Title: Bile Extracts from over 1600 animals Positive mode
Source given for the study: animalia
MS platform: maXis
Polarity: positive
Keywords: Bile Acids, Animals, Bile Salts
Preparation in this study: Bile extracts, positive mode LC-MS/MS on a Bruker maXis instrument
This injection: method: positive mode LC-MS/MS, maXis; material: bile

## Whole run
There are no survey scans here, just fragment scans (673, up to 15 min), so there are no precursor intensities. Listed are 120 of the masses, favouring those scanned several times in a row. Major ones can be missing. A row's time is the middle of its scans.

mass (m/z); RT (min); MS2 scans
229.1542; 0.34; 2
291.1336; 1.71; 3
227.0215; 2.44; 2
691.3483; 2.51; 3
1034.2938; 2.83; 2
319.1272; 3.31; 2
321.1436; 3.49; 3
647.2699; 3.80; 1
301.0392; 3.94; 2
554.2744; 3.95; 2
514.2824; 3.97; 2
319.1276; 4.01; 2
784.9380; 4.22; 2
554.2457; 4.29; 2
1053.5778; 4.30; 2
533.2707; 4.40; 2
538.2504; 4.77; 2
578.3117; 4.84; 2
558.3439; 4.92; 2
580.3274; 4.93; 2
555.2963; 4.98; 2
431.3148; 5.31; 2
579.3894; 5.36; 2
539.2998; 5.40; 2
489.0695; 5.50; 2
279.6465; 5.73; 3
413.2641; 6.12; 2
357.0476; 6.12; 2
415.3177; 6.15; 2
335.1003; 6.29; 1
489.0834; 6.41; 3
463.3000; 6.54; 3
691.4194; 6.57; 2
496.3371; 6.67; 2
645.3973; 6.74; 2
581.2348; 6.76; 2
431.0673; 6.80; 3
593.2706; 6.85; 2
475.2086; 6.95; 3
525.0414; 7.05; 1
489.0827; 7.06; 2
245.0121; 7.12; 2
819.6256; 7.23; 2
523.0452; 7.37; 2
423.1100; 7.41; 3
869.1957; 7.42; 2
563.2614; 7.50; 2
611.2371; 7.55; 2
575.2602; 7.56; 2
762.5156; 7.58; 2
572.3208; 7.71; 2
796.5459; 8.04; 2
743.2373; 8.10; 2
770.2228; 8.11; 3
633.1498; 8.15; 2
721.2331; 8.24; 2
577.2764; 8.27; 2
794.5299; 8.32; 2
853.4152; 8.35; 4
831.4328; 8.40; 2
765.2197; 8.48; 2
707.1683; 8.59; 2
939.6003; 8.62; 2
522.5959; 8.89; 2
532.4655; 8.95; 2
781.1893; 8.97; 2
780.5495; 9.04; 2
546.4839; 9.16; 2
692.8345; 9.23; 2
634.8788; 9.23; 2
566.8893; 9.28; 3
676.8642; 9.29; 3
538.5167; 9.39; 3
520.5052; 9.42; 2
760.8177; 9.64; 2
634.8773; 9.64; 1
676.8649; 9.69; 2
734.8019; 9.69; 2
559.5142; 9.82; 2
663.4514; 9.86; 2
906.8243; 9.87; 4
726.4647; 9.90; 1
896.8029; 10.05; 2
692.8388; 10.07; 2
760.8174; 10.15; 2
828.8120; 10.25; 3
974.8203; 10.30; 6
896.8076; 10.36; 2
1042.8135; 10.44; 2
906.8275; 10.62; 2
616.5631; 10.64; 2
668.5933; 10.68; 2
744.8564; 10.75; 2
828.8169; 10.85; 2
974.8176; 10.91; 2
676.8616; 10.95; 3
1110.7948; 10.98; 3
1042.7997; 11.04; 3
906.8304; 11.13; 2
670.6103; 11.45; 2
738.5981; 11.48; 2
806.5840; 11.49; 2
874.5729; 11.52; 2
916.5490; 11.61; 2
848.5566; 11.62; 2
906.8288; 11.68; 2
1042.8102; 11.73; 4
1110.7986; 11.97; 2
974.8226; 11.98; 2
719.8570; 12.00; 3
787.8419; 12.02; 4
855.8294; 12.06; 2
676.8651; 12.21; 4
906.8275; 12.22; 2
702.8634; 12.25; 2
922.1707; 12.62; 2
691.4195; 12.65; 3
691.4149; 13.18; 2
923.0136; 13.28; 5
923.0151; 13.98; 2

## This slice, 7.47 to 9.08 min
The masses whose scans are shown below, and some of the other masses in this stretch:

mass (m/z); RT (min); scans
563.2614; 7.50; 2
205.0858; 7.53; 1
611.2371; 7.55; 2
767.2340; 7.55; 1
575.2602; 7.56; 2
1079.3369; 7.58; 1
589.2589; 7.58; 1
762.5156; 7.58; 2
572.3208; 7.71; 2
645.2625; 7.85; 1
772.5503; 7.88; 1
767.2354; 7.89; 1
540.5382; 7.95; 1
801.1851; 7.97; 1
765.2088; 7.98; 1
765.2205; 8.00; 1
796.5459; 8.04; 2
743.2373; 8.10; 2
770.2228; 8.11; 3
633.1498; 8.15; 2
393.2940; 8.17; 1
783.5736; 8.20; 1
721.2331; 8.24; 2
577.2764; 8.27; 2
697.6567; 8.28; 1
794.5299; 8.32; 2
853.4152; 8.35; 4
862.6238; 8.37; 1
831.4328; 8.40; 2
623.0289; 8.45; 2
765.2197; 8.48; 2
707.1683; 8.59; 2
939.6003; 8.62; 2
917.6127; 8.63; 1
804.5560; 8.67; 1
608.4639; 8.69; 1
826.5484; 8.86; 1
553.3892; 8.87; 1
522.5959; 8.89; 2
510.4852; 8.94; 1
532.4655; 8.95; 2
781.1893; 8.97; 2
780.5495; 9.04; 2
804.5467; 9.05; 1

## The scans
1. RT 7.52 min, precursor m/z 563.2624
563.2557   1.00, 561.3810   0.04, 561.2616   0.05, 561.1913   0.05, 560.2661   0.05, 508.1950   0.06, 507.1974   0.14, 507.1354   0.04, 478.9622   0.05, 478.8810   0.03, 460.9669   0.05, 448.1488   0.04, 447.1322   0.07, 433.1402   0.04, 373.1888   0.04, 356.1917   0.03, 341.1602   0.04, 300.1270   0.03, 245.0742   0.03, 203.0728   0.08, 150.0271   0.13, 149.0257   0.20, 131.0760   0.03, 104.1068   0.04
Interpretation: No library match. Formula: undetermined. Losses from the precursor: C4H8 to 507.1974. Small ions: 104.1068 C5H14NO+.

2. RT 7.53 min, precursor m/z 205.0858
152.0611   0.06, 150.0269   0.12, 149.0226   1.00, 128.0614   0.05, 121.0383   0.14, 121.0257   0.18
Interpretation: The ion is C12H13O3+.
Assigned peaks: 149.0226 C8H5O3+
Possible structures for C12H14O4 [M+H-H2O]+ (probability): Monobutyl phthalate, CCCCOC(=O)c1ccccc1C(=O)O, p=0.21; not listed, p=0.79

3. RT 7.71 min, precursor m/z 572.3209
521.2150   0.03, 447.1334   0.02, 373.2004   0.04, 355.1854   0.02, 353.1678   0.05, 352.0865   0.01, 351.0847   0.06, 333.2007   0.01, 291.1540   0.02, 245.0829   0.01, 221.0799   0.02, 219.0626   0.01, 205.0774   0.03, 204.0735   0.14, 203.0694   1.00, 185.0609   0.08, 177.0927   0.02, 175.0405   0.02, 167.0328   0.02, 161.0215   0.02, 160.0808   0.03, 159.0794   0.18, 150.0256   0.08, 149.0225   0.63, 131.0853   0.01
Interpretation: Ion C32H46NO8+, likely [M+NH4]+ of C32H42O8; structure open. Another ion of the same compound would help confirm this.
Assigned peaks: 149.0225 C8H5O3+; 159.0794 C11H11O+; 185.0609 C12H9O2+; 203.0694 C12H11O3+

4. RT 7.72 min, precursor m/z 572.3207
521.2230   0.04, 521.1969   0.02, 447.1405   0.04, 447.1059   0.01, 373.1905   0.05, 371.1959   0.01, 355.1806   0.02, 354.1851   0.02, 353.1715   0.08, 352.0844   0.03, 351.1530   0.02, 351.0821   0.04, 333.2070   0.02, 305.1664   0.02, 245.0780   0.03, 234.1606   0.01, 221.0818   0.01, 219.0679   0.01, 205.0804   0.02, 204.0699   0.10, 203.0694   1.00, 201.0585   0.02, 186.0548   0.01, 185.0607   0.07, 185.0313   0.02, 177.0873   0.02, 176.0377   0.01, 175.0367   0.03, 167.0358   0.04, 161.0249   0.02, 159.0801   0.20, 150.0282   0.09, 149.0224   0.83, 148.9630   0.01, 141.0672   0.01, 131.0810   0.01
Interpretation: Ion C32H46NO8+, likely [M+NH4]+ of C32H42O8; structure open. Another ion of the same compound would help confirm this.
Assigned peaks: 149.0224 C8H5O3+; 159.0801 C11H11O+; 185.0607 C12H9O2+; 203.0694 C12H11O3+; 353.1715 C22H25O4+

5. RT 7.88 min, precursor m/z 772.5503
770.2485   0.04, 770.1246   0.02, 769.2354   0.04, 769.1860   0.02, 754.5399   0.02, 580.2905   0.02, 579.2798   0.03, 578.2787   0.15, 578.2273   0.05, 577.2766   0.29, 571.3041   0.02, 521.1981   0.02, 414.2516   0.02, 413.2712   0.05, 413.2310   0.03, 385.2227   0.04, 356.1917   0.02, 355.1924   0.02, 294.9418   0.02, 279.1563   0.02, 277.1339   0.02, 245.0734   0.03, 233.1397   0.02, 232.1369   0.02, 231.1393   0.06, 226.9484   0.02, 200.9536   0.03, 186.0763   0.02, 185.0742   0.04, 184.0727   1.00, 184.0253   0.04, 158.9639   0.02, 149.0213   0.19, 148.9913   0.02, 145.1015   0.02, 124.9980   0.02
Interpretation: A weak lead: PC 34:3;O, C42H78NO9P, [M+H]+.
Assigned peaks: 184.0727 C5H15NO4P+; 231.1393 C15H19O2+

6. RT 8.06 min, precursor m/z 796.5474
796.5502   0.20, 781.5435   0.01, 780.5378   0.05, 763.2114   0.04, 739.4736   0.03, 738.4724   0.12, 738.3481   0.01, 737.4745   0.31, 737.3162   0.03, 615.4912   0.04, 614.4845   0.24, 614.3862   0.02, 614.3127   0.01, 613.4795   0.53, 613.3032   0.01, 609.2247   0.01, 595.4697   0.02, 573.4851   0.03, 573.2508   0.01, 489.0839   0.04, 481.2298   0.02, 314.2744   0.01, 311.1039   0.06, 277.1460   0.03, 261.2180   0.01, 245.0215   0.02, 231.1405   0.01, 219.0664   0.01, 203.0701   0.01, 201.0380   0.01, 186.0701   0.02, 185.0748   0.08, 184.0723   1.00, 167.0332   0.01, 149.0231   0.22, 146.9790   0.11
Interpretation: Ion formula probably C42H80NNaO9P+.
Assigned peaks: 149.0231 C8H5O3+; 737.4745 C39H71NaO9P+; 738.4724 C38H70NNaO9P+; 796.5502 C42H80NNaO9P+ (precursor)

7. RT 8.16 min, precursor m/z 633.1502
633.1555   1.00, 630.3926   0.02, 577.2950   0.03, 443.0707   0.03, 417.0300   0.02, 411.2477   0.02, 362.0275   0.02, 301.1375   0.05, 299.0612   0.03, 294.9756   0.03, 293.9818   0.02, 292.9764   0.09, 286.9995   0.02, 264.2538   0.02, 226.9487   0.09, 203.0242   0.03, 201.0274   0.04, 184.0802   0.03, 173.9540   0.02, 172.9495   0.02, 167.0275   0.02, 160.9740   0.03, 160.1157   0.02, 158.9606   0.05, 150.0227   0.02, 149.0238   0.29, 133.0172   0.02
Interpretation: Likely siloxane background ion. A better scan would help confirm this.

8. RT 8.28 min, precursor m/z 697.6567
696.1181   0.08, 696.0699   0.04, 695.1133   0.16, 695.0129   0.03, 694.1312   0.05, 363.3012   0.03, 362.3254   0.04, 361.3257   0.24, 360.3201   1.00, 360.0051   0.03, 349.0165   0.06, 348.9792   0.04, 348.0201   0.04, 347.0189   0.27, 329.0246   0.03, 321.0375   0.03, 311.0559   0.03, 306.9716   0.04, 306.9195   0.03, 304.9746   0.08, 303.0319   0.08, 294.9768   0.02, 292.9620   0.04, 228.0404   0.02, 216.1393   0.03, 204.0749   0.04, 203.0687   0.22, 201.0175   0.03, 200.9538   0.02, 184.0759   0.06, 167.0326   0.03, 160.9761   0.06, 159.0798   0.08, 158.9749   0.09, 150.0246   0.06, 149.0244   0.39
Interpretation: The ion is C44H86N2NaO2+. A better scan would help confirm this.

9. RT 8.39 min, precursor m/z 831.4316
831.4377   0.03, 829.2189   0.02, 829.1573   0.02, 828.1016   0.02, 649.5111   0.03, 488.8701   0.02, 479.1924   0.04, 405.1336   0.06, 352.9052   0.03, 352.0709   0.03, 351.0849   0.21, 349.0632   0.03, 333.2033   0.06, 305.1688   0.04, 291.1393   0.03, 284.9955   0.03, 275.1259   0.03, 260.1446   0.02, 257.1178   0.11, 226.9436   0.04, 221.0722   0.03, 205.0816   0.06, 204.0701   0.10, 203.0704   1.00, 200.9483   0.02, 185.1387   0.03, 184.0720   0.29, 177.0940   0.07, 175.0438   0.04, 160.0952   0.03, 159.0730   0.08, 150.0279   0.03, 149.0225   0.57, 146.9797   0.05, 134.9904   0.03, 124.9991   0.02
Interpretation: Ion formula probably C47H69KO8P+. Another ion of the same compound would help confirm this.
Assigned peaks: 149.0225 C8H5O3+; 203.0704 C12H11O3+; 257.1178 C16H17O3+; 333.2033 C20H29O4+; 831.4377 C47H69KO8P+ (precursor)

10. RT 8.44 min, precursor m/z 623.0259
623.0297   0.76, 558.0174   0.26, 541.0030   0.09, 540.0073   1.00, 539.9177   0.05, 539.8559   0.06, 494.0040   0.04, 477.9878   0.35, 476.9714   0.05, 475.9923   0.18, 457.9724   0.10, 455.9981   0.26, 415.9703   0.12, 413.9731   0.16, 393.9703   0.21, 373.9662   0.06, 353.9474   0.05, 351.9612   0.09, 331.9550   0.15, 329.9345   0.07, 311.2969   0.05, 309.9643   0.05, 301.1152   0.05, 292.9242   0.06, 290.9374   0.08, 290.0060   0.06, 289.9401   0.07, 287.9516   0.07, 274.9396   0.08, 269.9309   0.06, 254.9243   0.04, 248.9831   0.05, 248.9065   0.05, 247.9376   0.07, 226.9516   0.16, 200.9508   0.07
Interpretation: Likely inorganic or metal-containing ion. A better scan would help confirm this.

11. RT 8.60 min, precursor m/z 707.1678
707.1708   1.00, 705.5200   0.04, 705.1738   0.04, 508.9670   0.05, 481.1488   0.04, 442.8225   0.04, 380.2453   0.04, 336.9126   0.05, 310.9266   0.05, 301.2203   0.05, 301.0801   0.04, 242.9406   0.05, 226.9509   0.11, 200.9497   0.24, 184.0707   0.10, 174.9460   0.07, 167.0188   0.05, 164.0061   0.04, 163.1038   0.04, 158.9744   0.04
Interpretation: Likely siloxane background ion. A better scan would help confirm this.

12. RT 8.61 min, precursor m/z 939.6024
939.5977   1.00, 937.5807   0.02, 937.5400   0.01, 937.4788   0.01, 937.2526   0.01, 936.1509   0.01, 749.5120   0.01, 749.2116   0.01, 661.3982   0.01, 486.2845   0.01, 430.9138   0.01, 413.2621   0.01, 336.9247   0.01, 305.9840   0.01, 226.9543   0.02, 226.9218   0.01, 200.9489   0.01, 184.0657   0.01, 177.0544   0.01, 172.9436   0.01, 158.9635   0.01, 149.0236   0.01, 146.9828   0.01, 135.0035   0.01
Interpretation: Ion formula probably C56H84NaO10+. Another ion of the same compound would help confirm this.

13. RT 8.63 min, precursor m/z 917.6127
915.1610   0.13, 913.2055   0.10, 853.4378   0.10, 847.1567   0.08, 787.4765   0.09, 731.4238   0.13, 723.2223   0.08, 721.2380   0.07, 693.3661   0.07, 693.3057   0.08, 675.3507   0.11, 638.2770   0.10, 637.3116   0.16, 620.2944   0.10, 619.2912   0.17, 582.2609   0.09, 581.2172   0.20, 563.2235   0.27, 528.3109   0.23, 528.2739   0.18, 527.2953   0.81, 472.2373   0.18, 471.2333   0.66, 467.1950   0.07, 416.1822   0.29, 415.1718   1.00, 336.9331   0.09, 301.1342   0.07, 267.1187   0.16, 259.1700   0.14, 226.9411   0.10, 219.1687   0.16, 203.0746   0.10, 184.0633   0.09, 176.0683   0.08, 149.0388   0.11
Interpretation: Tentatively CC(C)(C)c1cc(CCC(=O)OCC(CO)(COC(=O)CCc2cc(C(C)(C)C)c(O)c(C(C)(C)C)c2)COC(=O)CCc2cc(C(C)(C)C)c(O)c(C(C)(C)C)c2)cc(C(C)(C)C)c1O (C56H84O10, [M+H]+). A better scan would help confirm this.
Assigned peaks: 259.1700 C17H23O2+; 267.1187 C21H15+; 527.2953 C31H43O7+; 563.2235 C32H35O9+; 619.2912 C36H43O9+; 675.3507 C40H51O9+; 693.3661 C40H53O10+; 787.4765 C48H67O9+
Possible structures for C56H84O10 [M+H]+ (probability): CC(C)(C)c1cc(CCC(=O)OCC(CO)(COC(=O)CCc2cc(C(C)(C)C)c(O)c(C(C)(C)C)c2)COC(=O)CCc2cc(C(C)(C)C)c(O)c(C(C)(C)C)c2)cc(C(C)(C)C)c1O, p=0.68; not listed, p=0.32

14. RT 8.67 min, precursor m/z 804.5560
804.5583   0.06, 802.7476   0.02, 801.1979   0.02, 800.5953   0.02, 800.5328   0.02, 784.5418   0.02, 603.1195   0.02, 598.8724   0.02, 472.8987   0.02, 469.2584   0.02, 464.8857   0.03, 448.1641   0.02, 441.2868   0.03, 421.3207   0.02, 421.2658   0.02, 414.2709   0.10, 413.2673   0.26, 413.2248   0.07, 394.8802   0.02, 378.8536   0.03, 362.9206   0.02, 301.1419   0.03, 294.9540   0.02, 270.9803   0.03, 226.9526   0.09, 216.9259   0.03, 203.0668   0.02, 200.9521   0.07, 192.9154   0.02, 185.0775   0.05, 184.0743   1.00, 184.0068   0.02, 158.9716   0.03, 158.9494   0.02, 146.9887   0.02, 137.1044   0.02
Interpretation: phosphatidylcholine; PC 38:7; C46H78NO8P; [M+H]+.

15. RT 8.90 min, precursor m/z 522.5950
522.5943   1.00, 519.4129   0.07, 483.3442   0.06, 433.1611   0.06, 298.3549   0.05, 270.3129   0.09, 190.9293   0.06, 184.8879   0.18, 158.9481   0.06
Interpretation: Ion formula probably C36H76N+. A better scan would help confirm this.

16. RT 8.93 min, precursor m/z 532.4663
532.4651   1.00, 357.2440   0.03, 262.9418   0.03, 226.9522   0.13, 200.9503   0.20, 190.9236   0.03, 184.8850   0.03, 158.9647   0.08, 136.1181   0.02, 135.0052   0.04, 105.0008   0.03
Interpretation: The ion is C32H63NNaO3+. Another ion of the same compound would help confirm this.

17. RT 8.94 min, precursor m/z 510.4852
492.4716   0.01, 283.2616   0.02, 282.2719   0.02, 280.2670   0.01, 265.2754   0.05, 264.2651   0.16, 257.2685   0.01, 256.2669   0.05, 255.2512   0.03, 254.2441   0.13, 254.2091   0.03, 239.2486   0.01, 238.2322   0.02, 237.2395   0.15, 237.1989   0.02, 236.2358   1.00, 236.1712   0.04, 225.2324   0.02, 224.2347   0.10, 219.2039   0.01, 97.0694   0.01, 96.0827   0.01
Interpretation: A weak lead: Cer 32:1;O2, C32H63NO3, [M+H]+. A better scan would help confirm this.
Assigned peaks: 224.2347 C15H30N+; 236.2358 C16H30N+

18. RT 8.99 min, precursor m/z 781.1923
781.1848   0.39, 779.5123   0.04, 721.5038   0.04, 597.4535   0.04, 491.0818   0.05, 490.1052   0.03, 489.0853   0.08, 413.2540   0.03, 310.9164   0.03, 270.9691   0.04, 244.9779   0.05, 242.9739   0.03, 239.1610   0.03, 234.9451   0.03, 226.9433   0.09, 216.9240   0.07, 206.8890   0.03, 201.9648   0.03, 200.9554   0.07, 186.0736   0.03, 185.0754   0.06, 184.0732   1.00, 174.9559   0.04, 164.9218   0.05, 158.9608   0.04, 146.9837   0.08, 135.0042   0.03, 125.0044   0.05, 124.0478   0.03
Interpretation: Likely siloxane background ion. A better scan would help confirm this.

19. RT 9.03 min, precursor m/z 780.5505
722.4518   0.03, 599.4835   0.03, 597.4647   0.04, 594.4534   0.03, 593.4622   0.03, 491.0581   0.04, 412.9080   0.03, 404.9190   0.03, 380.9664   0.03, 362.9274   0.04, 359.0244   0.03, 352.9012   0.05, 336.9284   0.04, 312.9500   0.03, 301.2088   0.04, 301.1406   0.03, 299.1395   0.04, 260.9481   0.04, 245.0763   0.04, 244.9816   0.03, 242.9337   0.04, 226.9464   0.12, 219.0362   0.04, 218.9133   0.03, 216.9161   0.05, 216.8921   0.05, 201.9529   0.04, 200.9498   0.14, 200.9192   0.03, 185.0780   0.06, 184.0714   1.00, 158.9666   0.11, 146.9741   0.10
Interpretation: phosphatidylcholine; PC 36:5; C44H78NO8P; [M+H]+.
Assigned peaks: 184.0714 C5H15NO4P+; 245.0763 C7H18O7P+

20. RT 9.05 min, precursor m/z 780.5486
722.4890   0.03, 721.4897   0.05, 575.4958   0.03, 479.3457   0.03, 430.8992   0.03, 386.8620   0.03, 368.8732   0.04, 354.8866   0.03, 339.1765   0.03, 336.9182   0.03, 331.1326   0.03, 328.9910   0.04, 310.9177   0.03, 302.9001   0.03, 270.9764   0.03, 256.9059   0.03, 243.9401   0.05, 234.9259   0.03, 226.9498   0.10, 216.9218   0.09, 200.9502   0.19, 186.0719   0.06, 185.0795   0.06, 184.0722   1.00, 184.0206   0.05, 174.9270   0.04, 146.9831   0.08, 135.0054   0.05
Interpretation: Ion C44H79NO8P+, likely [M+H]+ of C44H78NO8P; structure open. Likely class: Glycerophospholipids.
Assigned peaks: 146.9831 C4H4O4P+; 184.0722 C5H15NO4P+; 185.0795 C9H13O4+

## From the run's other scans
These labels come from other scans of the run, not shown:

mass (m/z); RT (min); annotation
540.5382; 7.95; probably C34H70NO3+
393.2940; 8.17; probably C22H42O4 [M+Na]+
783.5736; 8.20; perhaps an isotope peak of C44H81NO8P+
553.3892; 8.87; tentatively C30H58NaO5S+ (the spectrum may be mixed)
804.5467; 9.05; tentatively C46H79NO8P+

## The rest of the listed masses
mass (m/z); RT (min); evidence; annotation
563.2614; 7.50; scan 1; unknown
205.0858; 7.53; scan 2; C12H13O3+
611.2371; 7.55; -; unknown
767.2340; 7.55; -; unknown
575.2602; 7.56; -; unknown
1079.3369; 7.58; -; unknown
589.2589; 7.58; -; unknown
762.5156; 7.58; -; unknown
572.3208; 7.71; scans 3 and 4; probably C32H42O8 [M+NH4]+
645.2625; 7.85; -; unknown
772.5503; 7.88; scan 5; tentatively PC 34:3;O, C42H78NO9P [M+H]+
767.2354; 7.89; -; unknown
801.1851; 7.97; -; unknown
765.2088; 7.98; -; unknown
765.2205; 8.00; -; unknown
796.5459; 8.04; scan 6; tentatively C42H80NNaO9P+
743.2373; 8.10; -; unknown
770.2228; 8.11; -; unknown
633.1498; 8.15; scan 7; probably a siloxane background ion
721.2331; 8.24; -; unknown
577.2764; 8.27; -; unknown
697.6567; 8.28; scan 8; probably C44H86N2NaO2+
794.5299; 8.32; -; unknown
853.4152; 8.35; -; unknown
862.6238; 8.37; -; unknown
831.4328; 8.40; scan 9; tentatively C47H69KO8P+
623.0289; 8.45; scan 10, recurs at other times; probably an inorganic or metal-containing ion (perhaps background, or a peak's tail)
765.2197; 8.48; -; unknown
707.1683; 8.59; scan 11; probably a siloxane background ion
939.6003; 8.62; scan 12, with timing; probably [M+Na]+ of the molecule that gives 917.6127 (C56H84O10), usually a lab contaminant
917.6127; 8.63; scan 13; tentatively CC(C)(C)c1cc(CCC(=O)OCC(CO)(COC(=O)CCc2cc(C(C)(C)C)c(O)c(C(C)(C)C)c2)COC(=O)CCc2cc(C(C)(C)C)c(O)c(C(C)(C)C)c2)cc(C(C)(C)C)c1O, C56H84O10 [M+H]+, usually a lab contaminant
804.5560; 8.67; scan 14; PC 38:7, C46H78NO8P [M+H]+
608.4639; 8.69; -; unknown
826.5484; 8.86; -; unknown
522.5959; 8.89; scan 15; tentatively C36H76N+
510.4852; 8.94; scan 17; tentatively Cer 32:1;O2, C32H63NO3 [M+H]+
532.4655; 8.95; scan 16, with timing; probably [M+Na]+ of the molecule that gives 510.4852 (tentatively Cer 32:1;O2)
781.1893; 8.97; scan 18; probably a siloxane background ion
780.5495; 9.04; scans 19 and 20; PC 36:5, C44H78NO8P [M+H]+

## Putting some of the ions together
- At 8.63 min, 2 masses probably come from one molecule, tentatively CC(C)(C)c1cc(CCC(=O)OCC(CO)(COC(=O)CCc2cc(C(C)(C)C)c(O)c(C(C)(C)C)c2)COC(=O)CCc2cc(C(C)(C)C)c(O)c(C(C)(C)C)c2)cc(C(C)(C)C)c1O (C56H84O10), usually a lab contaminant: 917.6127 [M+H]+ and 939.6003 [M+Na]+.
- At 8.94 min, 2 masses probably come from one molecule, tentatively Cer 32:1;O2 (C32H63NO3): 510.4852 [M+H]+ and 532.4655 [M+Na]+.